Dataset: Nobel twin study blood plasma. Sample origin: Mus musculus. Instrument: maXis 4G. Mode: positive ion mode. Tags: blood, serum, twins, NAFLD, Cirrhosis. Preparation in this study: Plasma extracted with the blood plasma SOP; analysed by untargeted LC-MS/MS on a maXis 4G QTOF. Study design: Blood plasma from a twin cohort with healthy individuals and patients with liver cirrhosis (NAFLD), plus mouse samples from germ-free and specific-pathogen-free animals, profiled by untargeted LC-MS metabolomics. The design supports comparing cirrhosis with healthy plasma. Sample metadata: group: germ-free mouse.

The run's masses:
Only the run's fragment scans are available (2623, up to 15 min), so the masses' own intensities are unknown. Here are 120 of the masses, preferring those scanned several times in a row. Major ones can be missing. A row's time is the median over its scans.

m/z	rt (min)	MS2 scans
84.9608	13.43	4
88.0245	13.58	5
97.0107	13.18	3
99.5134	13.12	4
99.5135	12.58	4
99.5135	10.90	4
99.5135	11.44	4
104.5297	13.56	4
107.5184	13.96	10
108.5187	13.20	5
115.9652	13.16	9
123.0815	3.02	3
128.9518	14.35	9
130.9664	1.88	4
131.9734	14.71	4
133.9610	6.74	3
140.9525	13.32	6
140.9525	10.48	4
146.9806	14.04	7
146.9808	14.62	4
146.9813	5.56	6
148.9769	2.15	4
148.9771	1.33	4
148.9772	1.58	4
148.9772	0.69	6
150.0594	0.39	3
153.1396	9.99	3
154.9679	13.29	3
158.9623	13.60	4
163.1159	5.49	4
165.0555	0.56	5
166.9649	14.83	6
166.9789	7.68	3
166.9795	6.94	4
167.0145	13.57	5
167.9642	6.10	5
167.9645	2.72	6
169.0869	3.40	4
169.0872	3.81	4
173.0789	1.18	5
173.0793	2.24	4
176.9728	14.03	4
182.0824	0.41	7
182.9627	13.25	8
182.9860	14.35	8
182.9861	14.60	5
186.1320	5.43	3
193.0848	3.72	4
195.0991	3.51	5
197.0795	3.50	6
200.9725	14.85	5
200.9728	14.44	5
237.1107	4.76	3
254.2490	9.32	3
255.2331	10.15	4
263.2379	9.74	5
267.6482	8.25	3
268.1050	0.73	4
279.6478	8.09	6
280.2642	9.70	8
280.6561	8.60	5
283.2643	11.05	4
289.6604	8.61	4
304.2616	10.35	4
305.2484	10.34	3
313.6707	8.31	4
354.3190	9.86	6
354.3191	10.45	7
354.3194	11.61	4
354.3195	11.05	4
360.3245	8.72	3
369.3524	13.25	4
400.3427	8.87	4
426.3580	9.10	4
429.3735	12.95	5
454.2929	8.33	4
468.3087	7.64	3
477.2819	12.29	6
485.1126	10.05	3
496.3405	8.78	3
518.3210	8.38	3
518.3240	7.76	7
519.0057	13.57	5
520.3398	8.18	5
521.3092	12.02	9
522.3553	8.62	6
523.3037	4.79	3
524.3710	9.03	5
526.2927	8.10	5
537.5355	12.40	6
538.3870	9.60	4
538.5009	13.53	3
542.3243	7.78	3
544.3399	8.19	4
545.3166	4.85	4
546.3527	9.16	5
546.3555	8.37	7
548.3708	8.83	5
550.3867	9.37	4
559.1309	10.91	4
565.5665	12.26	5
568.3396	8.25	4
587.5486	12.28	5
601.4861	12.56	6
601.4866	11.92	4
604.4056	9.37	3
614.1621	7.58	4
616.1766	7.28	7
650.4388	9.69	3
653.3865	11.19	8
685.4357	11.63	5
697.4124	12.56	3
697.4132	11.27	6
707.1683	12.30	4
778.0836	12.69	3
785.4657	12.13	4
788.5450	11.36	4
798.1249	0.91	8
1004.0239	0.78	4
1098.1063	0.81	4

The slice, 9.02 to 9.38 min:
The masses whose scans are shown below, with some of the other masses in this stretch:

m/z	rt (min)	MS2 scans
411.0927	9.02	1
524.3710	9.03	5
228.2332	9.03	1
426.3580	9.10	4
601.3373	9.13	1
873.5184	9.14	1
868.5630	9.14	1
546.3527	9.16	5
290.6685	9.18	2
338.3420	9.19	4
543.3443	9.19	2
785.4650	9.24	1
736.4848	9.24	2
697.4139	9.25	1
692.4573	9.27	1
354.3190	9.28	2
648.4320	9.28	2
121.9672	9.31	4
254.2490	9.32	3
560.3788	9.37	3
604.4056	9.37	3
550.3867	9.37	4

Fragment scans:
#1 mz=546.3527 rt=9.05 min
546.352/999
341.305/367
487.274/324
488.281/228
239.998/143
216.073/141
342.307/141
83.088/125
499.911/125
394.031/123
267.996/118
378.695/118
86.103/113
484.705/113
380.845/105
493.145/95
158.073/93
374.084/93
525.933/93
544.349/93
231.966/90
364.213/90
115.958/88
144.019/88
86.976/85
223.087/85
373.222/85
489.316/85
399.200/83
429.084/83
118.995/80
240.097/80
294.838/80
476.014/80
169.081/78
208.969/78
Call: Tentatively the lipid LPC 18:0 or its isomer PC O-18:0 (C26H54NO7P, [M+Na]+).

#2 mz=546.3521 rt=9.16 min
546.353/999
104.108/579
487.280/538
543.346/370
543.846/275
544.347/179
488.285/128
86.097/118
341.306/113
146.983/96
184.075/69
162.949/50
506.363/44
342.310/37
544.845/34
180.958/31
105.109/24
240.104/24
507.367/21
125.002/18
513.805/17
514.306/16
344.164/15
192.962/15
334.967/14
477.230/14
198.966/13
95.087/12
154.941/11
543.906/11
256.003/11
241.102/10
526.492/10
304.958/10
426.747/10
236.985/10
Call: Tentatively the lipid LPC 18:0 (C26H54NO7P, [M+Na]+).
Annotated peaks: 86.097 C5H12N+; 104.108 C5H14NO+; 184.075 C12H10NO+; 341.306 C21H41O3+; 487.280 C23H45NaO7P+; 506.363 C26H53NO6P+; 546.353 precursor

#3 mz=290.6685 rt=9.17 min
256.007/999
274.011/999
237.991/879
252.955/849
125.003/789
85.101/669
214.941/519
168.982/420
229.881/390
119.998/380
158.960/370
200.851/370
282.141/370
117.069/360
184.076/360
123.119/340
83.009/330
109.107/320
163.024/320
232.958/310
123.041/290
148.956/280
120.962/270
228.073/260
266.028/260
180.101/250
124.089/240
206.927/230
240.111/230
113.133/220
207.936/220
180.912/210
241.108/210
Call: No confident formula. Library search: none.

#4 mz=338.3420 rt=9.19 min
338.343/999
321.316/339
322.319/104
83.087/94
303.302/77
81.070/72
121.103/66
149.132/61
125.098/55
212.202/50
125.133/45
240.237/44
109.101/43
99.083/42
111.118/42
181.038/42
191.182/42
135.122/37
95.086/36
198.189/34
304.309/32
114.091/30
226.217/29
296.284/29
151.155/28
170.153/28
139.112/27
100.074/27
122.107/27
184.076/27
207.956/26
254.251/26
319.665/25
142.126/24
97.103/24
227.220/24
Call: The ion is C22H44NO+.

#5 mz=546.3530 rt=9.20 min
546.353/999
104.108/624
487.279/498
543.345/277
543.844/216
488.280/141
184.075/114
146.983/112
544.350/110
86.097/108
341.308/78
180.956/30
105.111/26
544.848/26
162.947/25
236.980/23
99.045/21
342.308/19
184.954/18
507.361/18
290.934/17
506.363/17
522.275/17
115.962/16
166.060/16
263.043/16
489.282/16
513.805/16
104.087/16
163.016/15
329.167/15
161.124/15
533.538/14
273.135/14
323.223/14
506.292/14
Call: Tentatively the lipid LPC 18:0 (C26H54NO7P, [M+Na]+).

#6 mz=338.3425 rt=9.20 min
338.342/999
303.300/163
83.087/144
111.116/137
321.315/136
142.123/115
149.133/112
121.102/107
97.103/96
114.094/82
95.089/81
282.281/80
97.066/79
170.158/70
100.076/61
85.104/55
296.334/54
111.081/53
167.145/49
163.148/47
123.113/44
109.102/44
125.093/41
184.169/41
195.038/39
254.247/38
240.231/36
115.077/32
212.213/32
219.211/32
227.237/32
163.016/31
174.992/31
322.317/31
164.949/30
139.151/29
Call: The ion is C22H44NO+.

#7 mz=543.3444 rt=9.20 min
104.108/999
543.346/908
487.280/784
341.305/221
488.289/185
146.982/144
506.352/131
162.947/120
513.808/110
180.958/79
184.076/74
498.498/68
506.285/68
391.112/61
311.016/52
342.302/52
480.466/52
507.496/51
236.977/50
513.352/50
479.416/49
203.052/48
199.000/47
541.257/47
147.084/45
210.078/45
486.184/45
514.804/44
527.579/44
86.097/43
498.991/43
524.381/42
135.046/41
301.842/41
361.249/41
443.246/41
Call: Best ion formula, uncertain: C27H53NaO7P+. Another ion of the same compound would help confirm this.

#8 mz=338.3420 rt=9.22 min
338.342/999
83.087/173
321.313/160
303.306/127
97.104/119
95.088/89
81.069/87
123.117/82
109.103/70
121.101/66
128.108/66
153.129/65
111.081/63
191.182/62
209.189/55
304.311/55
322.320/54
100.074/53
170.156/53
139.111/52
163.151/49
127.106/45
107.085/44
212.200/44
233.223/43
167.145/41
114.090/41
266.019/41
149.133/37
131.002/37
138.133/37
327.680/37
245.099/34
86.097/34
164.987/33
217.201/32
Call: The ion is C22H44NO+.

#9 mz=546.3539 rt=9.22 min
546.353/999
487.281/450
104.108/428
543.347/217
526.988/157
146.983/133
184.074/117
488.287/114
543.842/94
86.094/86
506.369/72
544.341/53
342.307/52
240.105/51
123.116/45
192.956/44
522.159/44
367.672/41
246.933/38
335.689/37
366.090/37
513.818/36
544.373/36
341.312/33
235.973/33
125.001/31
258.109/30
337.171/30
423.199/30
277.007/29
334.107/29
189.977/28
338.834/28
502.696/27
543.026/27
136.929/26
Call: Likely the lipid LPC 18:0 (C26H54NO7P, [M+Na]+).

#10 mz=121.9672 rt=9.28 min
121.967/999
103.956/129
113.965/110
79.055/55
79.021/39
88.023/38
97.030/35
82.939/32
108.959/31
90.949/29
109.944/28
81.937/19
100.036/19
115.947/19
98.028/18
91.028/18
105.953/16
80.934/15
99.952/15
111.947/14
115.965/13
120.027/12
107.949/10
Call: Likely inorganic or metal-containing ion.

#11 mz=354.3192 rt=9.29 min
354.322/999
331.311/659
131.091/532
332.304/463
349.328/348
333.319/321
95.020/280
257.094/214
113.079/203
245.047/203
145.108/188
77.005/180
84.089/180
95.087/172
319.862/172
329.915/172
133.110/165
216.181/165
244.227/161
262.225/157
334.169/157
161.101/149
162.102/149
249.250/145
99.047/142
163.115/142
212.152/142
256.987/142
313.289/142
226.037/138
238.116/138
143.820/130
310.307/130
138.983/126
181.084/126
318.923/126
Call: No confident formula. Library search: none.

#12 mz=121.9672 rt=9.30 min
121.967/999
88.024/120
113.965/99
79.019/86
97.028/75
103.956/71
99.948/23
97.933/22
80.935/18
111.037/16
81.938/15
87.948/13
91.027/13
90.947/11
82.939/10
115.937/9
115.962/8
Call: Likely inorganic or metal-containing ion.

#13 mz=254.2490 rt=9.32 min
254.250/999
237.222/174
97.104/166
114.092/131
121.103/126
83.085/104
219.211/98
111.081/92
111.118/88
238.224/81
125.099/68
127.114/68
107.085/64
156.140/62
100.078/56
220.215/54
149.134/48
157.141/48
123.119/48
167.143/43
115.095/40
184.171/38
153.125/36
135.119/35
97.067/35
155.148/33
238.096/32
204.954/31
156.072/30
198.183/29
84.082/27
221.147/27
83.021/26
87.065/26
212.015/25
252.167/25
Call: Precursor loses NH3 to 237.222, H2O + NH3 to 219.211. No confident formula. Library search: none.

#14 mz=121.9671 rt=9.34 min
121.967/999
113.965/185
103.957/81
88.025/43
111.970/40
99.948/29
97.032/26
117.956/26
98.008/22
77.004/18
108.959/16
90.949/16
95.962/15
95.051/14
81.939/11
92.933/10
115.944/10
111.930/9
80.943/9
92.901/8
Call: Likely inorganic or metal-containing ion.

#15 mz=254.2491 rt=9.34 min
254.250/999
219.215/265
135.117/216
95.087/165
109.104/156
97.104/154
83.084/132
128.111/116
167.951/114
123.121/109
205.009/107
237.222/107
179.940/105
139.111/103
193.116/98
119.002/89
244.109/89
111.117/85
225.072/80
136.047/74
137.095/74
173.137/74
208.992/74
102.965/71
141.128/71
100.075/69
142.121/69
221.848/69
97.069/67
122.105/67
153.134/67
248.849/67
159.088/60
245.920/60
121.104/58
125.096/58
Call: Precursor loses NH3 to 237.222. No confident formula. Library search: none.

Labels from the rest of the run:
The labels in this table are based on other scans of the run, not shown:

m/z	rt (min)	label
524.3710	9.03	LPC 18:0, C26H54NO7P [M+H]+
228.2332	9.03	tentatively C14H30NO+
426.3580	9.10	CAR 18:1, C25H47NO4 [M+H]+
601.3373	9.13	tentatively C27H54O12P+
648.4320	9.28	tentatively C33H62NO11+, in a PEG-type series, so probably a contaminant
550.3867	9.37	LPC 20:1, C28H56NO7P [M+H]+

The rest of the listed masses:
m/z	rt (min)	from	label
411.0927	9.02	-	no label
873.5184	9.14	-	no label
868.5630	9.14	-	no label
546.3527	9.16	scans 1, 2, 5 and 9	likely LPC 18:0, C26H54NO7P [M+Na]+
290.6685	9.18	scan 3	no label
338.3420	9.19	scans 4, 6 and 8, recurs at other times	probably C22H44NO+ (perhaps background, or a peak's tail)
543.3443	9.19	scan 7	tentatively C27H53NaO7P+
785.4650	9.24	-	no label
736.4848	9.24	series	probably an ethoxylated polymer, one of a series with steps of C2H4O
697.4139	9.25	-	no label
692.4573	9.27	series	probably an ethoxylated polymer, one of a series with steps of C2H4O
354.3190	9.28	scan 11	no label
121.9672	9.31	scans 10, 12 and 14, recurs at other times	probably an inorganic or metal-containing ion (perhaps background, or a peak's tail)
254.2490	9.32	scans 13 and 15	no label
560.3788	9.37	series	probably an ethoxylated polymer, one of a series with steps of C2H4O
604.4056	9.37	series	probably an ethoxylated polymer, one of a series with steps of C2H4O